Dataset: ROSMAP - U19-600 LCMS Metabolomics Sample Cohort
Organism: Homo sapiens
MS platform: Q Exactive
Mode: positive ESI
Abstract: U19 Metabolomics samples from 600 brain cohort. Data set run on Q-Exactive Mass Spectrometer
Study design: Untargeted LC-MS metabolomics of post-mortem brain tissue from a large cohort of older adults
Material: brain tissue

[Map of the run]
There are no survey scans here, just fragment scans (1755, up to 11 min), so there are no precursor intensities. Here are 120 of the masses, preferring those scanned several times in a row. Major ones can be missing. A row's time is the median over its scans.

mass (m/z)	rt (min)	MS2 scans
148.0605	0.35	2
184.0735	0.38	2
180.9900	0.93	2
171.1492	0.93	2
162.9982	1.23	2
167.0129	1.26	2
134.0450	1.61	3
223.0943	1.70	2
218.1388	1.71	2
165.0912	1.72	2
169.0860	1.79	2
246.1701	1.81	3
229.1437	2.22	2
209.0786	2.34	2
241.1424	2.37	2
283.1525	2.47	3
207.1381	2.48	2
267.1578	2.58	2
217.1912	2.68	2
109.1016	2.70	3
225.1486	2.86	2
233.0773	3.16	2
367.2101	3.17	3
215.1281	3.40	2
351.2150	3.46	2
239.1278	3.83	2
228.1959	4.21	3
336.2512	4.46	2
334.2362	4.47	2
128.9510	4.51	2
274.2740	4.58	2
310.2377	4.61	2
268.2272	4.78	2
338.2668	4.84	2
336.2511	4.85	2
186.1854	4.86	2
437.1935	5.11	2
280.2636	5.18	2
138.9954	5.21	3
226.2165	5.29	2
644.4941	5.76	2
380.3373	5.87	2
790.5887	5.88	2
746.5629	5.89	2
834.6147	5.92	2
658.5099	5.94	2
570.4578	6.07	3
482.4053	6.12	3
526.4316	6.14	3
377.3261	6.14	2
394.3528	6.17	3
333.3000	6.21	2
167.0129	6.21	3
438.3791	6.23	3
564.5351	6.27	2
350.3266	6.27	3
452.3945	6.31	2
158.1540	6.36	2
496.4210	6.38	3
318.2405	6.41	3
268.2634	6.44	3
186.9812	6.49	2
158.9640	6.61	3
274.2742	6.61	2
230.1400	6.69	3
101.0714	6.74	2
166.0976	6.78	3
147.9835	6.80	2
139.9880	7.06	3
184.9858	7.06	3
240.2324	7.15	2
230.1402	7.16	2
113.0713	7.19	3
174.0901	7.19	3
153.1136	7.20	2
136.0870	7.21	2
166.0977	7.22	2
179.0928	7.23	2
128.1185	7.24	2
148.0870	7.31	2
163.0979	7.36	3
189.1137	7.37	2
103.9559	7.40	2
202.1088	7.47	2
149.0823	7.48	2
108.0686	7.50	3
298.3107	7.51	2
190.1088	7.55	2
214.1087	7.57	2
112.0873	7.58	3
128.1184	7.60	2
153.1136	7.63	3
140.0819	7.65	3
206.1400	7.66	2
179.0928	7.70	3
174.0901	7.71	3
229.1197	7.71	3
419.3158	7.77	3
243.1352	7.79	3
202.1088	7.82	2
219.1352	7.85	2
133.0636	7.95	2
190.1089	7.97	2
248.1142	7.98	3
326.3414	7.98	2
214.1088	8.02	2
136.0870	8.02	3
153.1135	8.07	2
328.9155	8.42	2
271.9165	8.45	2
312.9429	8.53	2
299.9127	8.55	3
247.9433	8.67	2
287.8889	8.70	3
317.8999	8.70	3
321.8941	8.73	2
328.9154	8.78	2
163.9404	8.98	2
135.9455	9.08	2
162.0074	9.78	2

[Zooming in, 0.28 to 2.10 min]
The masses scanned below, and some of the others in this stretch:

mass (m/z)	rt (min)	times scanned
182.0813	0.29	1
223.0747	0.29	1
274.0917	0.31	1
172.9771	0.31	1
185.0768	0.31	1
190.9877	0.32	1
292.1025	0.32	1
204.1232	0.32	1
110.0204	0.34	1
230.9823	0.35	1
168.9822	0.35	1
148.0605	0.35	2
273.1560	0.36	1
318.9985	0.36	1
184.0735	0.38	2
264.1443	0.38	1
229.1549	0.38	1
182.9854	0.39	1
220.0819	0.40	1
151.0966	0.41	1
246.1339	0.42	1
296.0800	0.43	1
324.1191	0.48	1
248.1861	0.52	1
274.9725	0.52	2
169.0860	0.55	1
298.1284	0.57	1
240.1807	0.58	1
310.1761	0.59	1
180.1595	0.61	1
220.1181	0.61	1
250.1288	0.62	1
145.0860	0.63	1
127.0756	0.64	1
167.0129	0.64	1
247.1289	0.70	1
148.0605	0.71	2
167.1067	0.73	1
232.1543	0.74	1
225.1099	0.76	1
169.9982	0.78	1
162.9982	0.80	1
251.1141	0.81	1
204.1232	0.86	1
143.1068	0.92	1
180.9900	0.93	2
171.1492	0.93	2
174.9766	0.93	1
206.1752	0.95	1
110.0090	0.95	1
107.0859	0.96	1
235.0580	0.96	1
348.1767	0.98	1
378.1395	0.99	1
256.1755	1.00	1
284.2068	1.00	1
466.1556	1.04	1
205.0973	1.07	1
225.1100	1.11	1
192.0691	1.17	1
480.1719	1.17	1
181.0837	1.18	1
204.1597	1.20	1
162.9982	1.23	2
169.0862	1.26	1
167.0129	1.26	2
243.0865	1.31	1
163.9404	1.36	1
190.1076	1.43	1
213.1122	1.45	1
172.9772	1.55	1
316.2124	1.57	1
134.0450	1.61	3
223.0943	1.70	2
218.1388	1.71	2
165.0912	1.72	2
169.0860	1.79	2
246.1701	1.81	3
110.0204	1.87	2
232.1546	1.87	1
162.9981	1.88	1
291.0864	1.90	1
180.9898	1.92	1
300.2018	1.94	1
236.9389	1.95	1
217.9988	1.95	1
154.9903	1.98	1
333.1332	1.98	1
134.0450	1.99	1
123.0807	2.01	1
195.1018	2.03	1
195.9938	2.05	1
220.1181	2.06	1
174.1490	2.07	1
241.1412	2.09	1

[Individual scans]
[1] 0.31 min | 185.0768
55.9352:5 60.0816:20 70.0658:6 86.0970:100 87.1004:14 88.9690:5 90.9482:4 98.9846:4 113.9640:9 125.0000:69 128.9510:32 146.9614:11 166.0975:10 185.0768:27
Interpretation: Ion formula C5H15NO4P+; adduct and structure open. Confidence 0.98. Class: Organonitrogen compounds. What was isolated is the M+1 isotope of that ion.

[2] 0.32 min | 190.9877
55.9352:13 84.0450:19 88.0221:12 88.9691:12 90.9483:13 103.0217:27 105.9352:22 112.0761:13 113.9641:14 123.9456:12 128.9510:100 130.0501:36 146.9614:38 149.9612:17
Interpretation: Reads as inorganic or metal-containing ion. A better scan would help confirm this. Confidence 0.78.

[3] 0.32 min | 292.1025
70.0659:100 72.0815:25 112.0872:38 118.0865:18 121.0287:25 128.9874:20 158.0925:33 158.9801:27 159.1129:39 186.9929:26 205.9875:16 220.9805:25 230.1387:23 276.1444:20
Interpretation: Ion formula C11H18NO8+; adduct and structure open. A better scan would help confirm this.

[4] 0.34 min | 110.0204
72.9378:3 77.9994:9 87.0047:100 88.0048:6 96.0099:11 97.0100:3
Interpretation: Reads as inorganic or metal-containing ion. A better scan would help confirm this. Confidence 0.89.

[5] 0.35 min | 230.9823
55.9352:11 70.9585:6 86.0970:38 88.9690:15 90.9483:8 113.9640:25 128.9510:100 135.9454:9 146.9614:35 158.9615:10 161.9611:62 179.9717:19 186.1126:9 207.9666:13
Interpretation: Reads as inorganic or metal-containing ion. Confidence 0.80.

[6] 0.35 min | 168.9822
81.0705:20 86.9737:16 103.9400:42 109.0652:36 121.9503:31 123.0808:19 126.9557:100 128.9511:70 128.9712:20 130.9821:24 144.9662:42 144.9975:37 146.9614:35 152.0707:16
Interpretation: Reads as inorganic or metal-containing ion. Confidence 0.65.

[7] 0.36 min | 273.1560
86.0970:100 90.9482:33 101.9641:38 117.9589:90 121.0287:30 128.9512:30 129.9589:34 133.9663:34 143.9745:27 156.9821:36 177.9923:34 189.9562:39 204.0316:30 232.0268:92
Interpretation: Ion formula C11H21N4O4+; adduct and structure open. A better scan would help confirm this. Some main peaks are unassigned, so the spectrum may be mixed.

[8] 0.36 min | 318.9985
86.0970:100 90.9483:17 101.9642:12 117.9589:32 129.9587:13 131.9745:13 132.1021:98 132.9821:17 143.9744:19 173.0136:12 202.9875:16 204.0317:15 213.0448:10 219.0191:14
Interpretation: By mass alone: 86.0970 C5H12N+. Often a marker: 86.0970 (leucine or isoleucine immonium); isomers are possible.

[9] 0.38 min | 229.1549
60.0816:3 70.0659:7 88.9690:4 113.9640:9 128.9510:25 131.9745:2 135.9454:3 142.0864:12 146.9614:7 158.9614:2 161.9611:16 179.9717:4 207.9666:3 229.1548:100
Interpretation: Ion formula C11H21N2O3+; adduct and structure open. A better scan would help confirm this.

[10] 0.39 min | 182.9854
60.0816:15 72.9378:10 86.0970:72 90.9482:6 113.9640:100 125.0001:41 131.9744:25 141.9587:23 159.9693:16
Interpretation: Reads as inorganic or metal-containing ion. Confidence 0.80.

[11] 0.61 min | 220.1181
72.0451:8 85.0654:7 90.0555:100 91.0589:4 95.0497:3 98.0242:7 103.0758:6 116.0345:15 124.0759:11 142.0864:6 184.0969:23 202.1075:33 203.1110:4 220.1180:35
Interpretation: Putatively pantothenic acid (C9H17NO5, [M+H]+): CC(C)(CO)C(O)C(=O)NCCC(=O)O. Compound class: Organic oxygen compounds / Organooxygen compounds.
Fragment ions:
  72.0451: C3H6NO+
  85.0654: C5H9O+
  90.0555: C3H8NO2+
  95.0497: C6H7O+
  98.0242: C4H4NO2+
  103.0758: C5H11O2+
  116.0345: C4H6NO3+
  124.0759: C7H10NO+
  142.0864: C7H12NO2+
  184.0969: C9H14NO3+
  202.1075: C9H16NO4+
  220.1180: C9H18NO5+ (precursor)

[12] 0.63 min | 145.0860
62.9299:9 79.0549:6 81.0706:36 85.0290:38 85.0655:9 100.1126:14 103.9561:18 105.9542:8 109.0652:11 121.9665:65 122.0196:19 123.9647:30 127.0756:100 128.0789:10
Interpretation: C7H13O3+; most likely C7H12O3 as [M+H]+. No structure assigned. Confidence 0.97.
Fragment ions:
  79.0549: C6H7+
  81.0706: C6H9+
  85.0290: C4H5O2+
  85.0655: C5H9O+
  109.0652: C7H9O+
  127.0756: C7H11O2+

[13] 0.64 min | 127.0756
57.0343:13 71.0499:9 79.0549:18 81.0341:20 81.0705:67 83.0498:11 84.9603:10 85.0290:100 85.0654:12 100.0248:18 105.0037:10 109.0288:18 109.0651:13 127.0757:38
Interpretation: Appears at about the same time as scan 12, and together they fit one molecule, C7H12O3, as [M+H]+ there and [M+H-H2O]+ here. So this ion is probably C7H11O2+.
Fragment ions:
  57.0343: C3H5O+
  71.0499: C4H7O+
  79.0549: C6H7+
  81.0341: C5H5O+
  81.0705: C6H9+
  83.0498: C5H7O+
  85.0290: C4H5O2+
  85.0654: C5H9O+
  109.0651: C7H9O+
  127.0757: C7H11O2+ (precursor)

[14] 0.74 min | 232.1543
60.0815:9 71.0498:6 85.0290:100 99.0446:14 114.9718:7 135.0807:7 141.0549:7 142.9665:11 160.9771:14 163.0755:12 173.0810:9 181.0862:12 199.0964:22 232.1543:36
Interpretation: Fragments are those of a acylcarnitine. Mass fits CAR 4:0, C11H21NO4, as [M+H]+.
Fragment ions:
  60.0815: C3H10N+
  71.0498: C4H7O+
  85.0290: C4H5O2+
  99.0446: C5H7O2+
  135.0807: C9H11O+
  173.0810: C8H13O4+
  232.1543: C11H22NO4+ (precursor)

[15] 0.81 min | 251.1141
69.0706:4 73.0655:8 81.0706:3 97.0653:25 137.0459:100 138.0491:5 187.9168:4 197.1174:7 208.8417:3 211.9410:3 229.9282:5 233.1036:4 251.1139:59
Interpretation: C11H15N4O3+; most likely C11H14N4O3 as [M+H]+. No structure assigned. Confidence 0.94.
Structure candidates for C11H14N4O3 [M+H]+, most likely first:
  O=C(O)CCCCCn1cnc2c(=O)[nH]cnc21 (in silico) 0.18
  Aristeromycin M, CC1CC(n2cnc3c(=O)[nH]cnc32)C(O)C1O 0.06
  none of these 0.76
Fragment ions:
  69.0706: C5H9+
  73.0655: C4H9O+
  97.0653: C6H9O+
  137.0459: C5H5N4O+
  233.1036: C11H13N4O2+
  251.1139: C11H15N4O3+ (precursor)

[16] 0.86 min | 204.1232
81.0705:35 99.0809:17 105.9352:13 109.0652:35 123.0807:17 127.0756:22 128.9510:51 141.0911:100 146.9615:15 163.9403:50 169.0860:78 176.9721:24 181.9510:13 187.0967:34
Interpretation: C9H18NO4+; most likely C9H14O4 as [M+NH4]+. No structure assigned. Confidence 0.99.
Structure candidates for C9H14O4 [M+NH4]+, most likely first:
  1,1-Cyclopentanediacetic acid, O=C(O)CC1(CC(=O)O)CCCC1 0.16
  3-(2,2-dimethyl-5-oxooxolan-3-yl)propanoic acid, CC1(C)OC(=O)CC1CCC(=O)O 0.04
  none of these 0.80
Fragment ions:
  81.0705: C6H9+
  99.0809: C6H11O+
  109.0652: C7H9O+
  123.0807: C8H11O+
  127.0756: C7H11O2+
  141.0911: C8H13O2+
  169.0860: C9H13O3+
  187.0967: C9H15O4+

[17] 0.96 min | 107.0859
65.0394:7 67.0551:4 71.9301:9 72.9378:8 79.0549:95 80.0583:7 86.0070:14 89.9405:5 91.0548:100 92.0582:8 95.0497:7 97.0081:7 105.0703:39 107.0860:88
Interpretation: Ion formula C8H11+; adduct and structure open. Confidence 1.00.
Structure candidates for C8H12O [M+H-H2O]+, most likely first:
  2,5-dimethylcyclohexa-2,4-dien-1-ol, CC1=CC=C(C)C(O)C1 0.07
  1,5-dimethylcyclohexa-2,4-dien-1-ol, CC1=CC=CC(C)(O)C1 0.06
  1,4-dimethylcyclohexa-2,4-dien-1-ol, CC1=CCC(C)(O)C=C1 0.05
  none of these 0.82
Fragment ions:
  65.0394: C5H5+
  79.0549: C6H7+
  91.0548: C7H7+
  107.0860: C8H11+ (precursor)

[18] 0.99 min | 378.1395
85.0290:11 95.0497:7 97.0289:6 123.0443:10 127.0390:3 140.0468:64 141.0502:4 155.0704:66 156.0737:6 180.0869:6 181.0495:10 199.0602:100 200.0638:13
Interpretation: Glucosyringic acid, COc1cc(C(=O)O)cc(OC)c1OC1OC(CO)C(O)C(O)C1O or a close isomer (C15H20O10, [M+NH4]+). Confidence 0.94. Class: Tannins.
Structure candidates for C15H20O10 [M+NH4]+, most likely first:
  Glucosyringic acid, COc1cc(C(=O)O)cc(OC)c1OC1OC(CO)C(O)C(O)C1O 0.40
  Benzoic acid + 1O, 2MeO, O-Hex, COc1cc(C(=O)OC2OC(CO)C(O)C(O)C2O)cc(OC)c1O 0.12
  none of these 0.48
Fragment ions:
  85.0290: C4H5O2+
  95.0497: C6H7O+
  97.0289: C5H5O2+
  123.0443: C7H7O2+
  140.0468: C7H8O3+•
  155.0704: C8H11O3+
  180.0869: C6H14NO5+
  181.0495: C9H9O4+
  199.0602: C9H11O5+

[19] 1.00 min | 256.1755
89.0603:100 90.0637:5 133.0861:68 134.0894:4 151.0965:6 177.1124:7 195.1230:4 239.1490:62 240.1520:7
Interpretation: [M+NH4]+ of C10H22O6: pentaethylene glycol, OCCOCCOCCOCCOCCO. Confidence 0.91. Class: Organooxygen compounds.
Structure candidates for C10H22O6 [M+NH4]+, most likely first:
  pentaethylene glycol, OCCOCCOCCOCCOCCO 0.91
  none of these 0.09
Fragment ions:
  89.0603: C4H9O2+
  133.0861: C6H13O3+
  151.0965: C6H15O4+
  177.1124: C8H17O4+
  239.1490: C10H23O6+

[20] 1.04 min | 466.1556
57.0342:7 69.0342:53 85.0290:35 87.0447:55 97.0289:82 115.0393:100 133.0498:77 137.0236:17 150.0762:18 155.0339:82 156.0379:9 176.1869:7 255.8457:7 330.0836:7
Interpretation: C18H28NO13+; most likely C18H24O13 as [M+NH4]+. No structure assigned. Confidence 0.97.
Structure candidates for C18H24O13 [M+NH4]+, most likely first:
  O=C(OC1OC(COC2OCC(O)(CO)C2O)C(O)C(O)C1O)c1ccc(O)c(O)c1 0.13
  O=C(O)c1ccc(O)c(OC2OC(COC3OCC(O)(CO)C3O)C(O)C(O)C2O)c1 (in silico) 0.04
  O=C(O)c1ccc(OC2OC(COC3OCC(O)(CO)C3O)C(O)C(O)C2O)c(O)c1 (in silico) 0.04
  none of these 0.79
Fragment ions:
  57.0342: C3H5O+
  69.0342: C4H5O+
  85.0290: C4H5O2+
  87.0447: C4H7O2+
  97.0289: C5H5O2+
  115.0393: C5H7O3+
  133.0498: C5H9O4+
  137.0236: C7H5O3+
  150.0762: C5H12NO4+
  155.0339: C7H7O4+
  330.0836: C13H16NO9+

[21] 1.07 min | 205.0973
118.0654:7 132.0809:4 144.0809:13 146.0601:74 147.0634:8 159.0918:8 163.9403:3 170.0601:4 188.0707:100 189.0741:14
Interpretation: [M+H]+ of Tryptophan (C11H12N2O2); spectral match. NC(Cc1c[nH]c2ccccc12)C(=O)O Ambiguous: O=C(O)CNCc1c[nH]c2ccccc12 fits too. Compound class: Organoheterocyclic compounds / Indoles and derivatives.
Fragment ions:
  118.0654: C8H8N+
  132.0809: C9H10N+
  144.0809: C10H10N+
  146.0601: C9H8NO+
  159.0918: C10H11N2+
  170.0601: C11H8NO+
  188.0707: C11H10NO2+

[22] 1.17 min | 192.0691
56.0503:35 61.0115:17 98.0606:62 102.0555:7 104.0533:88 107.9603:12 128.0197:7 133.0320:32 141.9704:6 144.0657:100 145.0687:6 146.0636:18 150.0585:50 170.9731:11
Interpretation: Putatively N-acetyl-dl-methionine (C7H13NO3S, [M+H]+): CSCCC(NC(C)=O)C(=O)O The spectrum does not separate it from CCCC(=O)NC(CS)C(=O)O. Class: Organic acids and derivatives / Carboxylic acids and derivatives.
Fragment ions:
  56.0503: C3H6N+
  61.0115: C2H5S+
  98.0606: C5H8NO+
  102.0555: C4H8NO2+
  104.0533: C4H10NS+
  133.0320: C5H9O2S+
  144.0657: C6H10NO3+
  146.0636: C6H12NOS+
  150.0585: C5H12NO2S+

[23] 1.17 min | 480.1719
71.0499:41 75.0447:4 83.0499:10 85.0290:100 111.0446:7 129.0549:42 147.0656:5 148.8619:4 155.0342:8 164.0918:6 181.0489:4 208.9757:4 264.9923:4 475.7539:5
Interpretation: C19H30NO13+; most likely C19H26O13 as [M+NH4]+. No structure assigned. Confidence 0.98. Class: Organooxygen compounds.
Fragment ions:
  71.0499: C4H7O+
  75.0447: C3H7O2+
  83.0499: C5H7O+
  85.0290: C4H5O2+
  111.0446: C6H7O2+
  129.0549: C6H9O3+
  147.0656: C6H11O4+
  155.0342: C7H7O4+
  164.0918: C6H14NO4+

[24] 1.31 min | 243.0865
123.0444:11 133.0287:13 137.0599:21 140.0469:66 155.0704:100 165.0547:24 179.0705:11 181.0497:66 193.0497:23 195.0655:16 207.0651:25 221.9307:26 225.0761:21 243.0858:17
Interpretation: C11H15O6+; most likely C11H14O6 as [M+H]+. No structure assigned. Confidence 0.97. Class: Organooxygen compounds.
Structure candidates for C11H14O6 [M+H]+, most likely first:
  2,3-dihydroxy-1-(4-hydroxy-3,5-dimethoxyphenyl)propan-1-one, COc1cc(C(=O)C(O)CO)cc(OC)c1O 0.48
  methyl 2-hydroxy-2-(4-hydroxy-3,5-dimethoxyphenyl)acetate, COC(=O)C(O)c1cc(OC)c(O)c(OC)c1 0.04
  none of these 0.48
Fragment ions:
  123.0444: C7H7O2+
  133.0287: C8H5O2+
  137.0599: C8H9O2+
  140.0469: C7H8O3+•
  155.0704: C8H11O3+
  165.0547: C9H9O3+
  179.0705: C10H11O3+
  181.0497: C9H9O4+
  193.0497: C10H9O4+
  195.0655: C10H11O4+
  207.0651: C11H11O4+
  225.0761: C11H13O5+
  243.0858: C11H15O6+ (precursor)

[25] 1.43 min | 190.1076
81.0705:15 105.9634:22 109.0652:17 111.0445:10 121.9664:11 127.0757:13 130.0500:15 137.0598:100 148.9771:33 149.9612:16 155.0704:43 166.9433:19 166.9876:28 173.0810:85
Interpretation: C8H16NO4+; most likely C8H12O4 as [M+NH4]+. No structure assigned. Confidence 0.99.
Fragment ions:
  81.0705: C6H9+
  109.0652: C7H9O+
  111.0445: C6H7O2+
  127.0757: C7H11O2+
  137.0598: C8H9O2+
  155.0704: C8H11O3+
  173.0810: C8H13O4+

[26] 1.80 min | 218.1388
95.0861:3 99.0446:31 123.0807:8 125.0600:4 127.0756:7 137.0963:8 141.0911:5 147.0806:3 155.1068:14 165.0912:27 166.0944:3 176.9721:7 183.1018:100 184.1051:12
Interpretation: C10H20NO4+; most likely C10H16O4 as [M+NH4]+. No structure assigned. Confidence 0.99.
Structure candidates for C10H16O4 [M+NH4]+, most likely first:
  6,9-dioxo-decanoic acid, CC(=O)CCC(=O)CCCCC(=O)O 0.18
  none of these 0.82
Fragment ions:
  99.0446: C5H7O2+
  123.0807: C8H11O+
  127.0756: C7H11O2+
  137.0963: C9H13O+
  141.0911: C8H13O2+
  155.1068: C9H15O2+
  165.0912: C10H13O2+
  183.1018: C10H15O3+

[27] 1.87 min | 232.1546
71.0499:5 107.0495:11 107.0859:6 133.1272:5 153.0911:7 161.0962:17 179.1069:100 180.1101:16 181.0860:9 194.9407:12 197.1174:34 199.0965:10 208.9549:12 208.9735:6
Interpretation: C11H22NO4+; most likely C11H18O4 as [M+NH4]+. No structure assigned. Confidence 0.94.
Fragment ions:
  71.0499: C4H7O+
  107.0495: C7H7O+
  107.0859: C8H11+
  153.0911: C9H13O2+
  161.0962: C11H13O+
  179.1069: C11H15O2+
  197.1174: C11H17O3+

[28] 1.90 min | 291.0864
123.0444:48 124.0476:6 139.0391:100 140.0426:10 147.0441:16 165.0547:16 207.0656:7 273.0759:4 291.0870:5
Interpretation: [M+H]+, C15H14O6, Oc1cc(O)c2c(c1)OC(c1ccc(O)c(O)c1)C(O)C2, epicatechin [level 2] Alternative with the same formula: 3`,4,4`,5,7-Pentahydroxyflavan (Oc1cc(O)c2c(c1)OC(c1ccc(O)c(O)c1)CC2O). Compound class: Flavonoids.
Fragment ions:
  123.0444: C7H7O2+
  139.0391: C7H7O3+
  147.0441: C9H7O2+
  165.0547: C9H9O3+
  207.0656: C11H11O4+
  273.0759: C15H13O5+
  291.0870: C15H15O6+ (precursor)

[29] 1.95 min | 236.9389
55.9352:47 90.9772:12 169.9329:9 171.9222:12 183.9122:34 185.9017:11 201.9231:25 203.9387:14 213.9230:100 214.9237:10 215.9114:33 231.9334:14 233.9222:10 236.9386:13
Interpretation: Reads as inorganic or metal-containing ion. Confidence 0.80.

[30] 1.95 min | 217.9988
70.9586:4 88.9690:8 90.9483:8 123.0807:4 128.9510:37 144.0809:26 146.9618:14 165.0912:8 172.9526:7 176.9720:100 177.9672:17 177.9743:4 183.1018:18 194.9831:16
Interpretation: Reads as inorganic or metal-containing ion. Confidence 0.80.

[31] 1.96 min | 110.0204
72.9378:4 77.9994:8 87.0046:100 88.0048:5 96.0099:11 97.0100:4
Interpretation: Reads as inorganic or metal-containing ion. Confidence 0.92.

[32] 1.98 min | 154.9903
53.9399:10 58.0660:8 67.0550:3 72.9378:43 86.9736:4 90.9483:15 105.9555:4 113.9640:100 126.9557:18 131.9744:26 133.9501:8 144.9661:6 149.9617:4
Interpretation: Reads as inorganic or metal-containing ion. Confidence 0.80.

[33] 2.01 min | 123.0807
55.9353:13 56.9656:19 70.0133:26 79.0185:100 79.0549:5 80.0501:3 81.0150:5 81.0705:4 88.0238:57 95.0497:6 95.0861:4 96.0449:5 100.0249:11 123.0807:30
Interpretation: C8H11O+; most likely C8H10O as [M+H]+. No structure assigned.

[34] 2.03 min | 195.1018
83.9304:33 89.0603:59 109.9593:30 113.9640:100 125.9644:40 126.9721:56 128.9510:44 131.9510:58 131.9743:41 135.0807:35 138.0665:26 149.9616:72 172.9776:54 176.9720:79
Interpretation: C11H15O3+; most likely C11H14O3 as [M+H]+. No structure assigned. Some main peaks are unassigned, so the spectrum may be mixed.

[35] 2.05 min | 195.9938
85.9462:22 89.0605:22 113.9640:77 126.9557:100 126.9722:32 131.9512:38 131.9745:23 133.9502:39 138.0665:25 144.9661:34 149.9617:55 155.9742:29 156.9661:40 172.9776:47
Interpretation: Reads as inorganic or metal-containing ion. Confidence 0.80.

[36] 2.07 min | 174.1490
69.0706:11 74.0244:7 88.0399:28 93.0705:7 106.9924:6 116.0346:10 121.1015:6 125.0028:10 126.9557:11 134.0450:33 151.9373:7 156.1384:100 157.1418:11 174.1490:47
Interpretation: C9H20NO2+; most likely C9H19NO2 as [M+H]+. No structure assigned. Confidence 0.80.
Structure candidates for C9H19NO2 [M+H]+, most likely first:
  9-aminononanoic acid, NCCCCCCCCC(=O)O 0.23
  none of these 0.77
Fragment ions:
  69.0706: C5H9+
  74.0244: C2H4NO2+
  88.0399: C3H6NO2+
  93.0705: C7H9+
  121.1015: C9H13+
  156.1384: C9H18NO+
  174.1490: C9H20NO2+ (precursor)

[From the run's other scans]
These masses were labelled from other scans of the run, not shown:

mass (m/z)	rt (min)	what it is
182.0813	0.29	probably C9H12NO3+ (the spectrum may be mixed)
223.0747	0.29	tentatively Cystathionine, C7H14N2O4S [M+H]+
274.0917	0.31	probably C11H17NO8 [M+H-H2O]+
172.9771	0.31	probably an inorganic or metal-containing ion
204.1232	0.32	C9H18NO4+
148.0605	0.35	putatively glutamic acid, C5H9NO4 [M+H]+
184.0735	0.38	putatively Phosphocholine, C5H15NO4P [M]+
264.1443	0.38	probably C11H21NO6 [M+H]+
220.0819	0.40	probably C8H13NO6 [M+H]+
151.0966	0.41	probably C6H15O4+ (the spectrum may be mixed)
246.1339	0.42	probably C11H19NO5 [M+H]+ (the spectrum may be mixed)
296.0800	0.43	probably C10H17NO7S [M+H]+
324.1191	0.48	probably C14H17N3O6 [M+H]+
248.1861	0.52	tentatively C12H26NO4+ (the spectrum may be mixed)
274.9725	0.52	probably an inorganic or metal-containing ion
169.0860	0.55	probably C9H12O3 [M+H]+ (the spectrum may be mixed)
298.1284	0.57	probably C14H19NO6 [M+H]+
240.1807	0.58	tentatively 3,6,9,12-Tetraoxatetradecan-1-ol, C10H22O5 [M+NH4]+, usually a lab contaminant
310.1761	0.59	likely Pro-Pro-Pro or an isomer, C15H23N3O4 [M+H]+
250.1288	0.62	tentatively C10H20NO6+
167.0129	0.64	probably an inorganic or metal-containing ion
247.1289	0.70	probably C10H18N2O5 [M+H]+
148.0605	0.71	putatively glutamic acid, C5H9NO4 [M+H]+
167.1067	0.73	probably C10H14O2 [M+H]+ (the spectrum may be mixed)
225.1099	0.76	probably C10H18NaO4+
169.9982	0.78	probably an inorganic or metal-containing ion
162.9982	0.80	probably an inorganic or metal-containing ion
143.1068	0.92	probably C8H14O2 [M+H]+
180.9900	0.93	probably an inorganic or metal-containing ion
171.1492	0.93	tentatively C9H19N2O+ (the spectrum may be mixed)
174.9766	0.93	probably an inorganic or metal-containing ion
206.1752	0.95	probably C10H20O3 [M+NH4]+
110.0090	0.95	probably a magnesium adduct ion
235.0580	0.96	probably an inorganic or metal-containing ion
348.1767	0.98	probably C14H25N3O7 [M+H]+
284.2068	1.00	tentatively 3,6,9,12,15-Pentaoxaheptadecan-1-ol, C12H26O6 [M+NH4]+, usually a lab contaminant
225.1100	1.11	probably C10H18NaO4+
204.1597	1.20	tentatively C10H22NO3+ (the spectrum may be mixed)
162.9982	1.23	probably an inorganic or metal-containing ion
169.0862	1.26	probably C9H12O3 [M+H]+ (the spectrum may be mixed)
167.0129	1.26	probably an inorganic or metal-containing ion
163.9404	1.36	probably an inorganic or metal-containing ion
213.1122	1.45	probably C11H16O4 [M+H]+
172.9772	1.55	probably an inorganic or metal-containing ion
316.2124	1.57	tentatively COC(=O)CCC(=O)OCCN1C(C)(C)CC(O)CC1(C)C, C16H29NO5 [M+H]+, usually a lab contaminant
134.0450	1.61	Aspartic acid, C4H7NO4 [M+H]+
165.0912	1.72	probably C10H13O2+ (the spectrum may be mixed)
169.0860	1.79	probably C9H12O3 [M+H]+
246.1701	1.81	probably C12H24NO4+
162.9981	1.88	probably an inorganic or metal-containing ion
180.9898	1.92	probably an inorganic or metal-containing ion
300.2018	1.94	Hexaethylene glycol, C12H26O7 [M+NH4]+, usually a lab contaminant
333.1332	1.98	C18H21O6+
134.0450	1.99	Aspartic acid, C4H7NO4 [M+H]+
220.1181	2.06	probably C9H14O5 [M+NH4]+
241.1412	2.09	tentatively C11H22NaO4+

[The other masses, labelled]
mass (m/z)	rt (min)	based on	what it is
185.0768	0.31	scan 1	perhaps an isotope peak of C5H15NO4P+
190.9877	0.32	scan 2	probably an inorganic or metal-containing ion
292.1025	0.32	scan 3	probably C11H18NO8+
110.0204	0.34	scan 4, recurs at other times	probably an inorganic or metal-containing ion (perhaps background, or a peak's tail)
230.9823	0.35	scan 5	probably an inorganic or metal-containing ion
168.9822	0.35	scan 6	probably an inorganic or metal-containing ion
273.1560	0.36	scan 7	probably C11H21N4O4+ (the spectrum may be mixed)
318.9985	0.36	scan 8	unknown
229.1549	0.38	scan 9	probably C11H21N2O3+
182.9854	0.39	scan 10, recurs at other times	probably an inorganic or metal-containing ion (perhaps background, or a peak's tail)
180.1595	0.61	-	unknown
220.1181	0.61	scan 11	putatively pantothenic acid, C9H17NO5 [M+H]+
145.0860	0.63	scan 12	probably C7H12O3 [M+H]+
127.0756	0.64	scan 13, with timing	probably [M+H-H2O]+ of the molecule that gives 145.0860 (C7H12O3)
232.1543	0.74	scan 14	CAR 4:0, C11H21NO4 [M+H]+
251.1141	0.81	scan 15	probably C11H14N4O3 [M+H]+
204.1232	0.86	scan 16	probably C9H14O4 [M+NH4]+
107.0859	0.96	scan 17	C8H11+
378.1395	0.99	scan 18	Glucosyringic acid or an isomer, C15H20O10 [M+NH4]+
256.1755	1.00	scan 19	pentaethylene glycol, C10H22O6 [M+NH4]+, usually a lab contaminant
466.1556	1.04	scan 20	probably C18H24O13 [M+NH4]+
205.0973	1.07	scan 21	putatively Tryptophan or an isomer, C11H12N2O2 [M+H]+
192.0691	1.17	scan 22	putatively N-acetyl-dl-methionine or an isomer, C7H13NO3S [M+H]+
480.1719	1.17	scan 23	probably C19H26O13 [M+NH4]+
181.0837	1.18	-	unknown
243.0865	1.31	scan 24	probably C11H14O6 [M+H]+
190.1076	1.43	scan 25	probably C8H12O4 [M+NH4]+
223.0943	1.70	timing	probably [M+Na]+ of the molecule that gives 218.1388 (C10H16O4)
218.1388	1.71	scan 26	probably C10H16O4 [M+NH4]+
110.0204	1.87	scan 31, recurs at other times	probably an inorganic or metal-containing ion (perhaps background, or a peak's tail)
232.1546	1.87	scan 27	probably C11H18O4 [M+NH4]+
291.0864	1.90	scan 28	putatively epicatechin or an isomer, C15H14O6 [M+H]+
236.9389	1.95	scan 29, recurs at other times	probably an inorganic or metal-containing ion (perhaps background, or a peak's tail)
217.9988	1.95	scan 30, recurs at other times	probably an inorganic or metal-containing ion (perhaps background, or a peak's tail)
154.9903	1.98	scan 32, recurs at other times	probably an inorganic or metal-containing ion (perhaps background, or a peak's tail)
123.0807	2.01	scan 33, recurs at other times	probably C8H10O [M+H]+ (perhaps background, or a peak's tail)
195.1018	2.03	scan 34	probably C11H14O3 [M+H]+ (the spectrum may be mixed)
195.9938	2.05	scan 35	probably an inorganic or metal-containing ion
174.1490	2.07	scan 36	probably C9H19NO2 [M+H]+

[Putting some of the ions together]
- At 0.63 min, 2 masses probably come from one molecule, C7H12O3: 145.0860 [M+H]+ and 127.0756 [M+H-H2O]+.
- At 1.71 min, 2 masses probably come from one molecule, C10H16O4: 218.1388 [M+NH4]+ and 223.0943 [M+Na]+.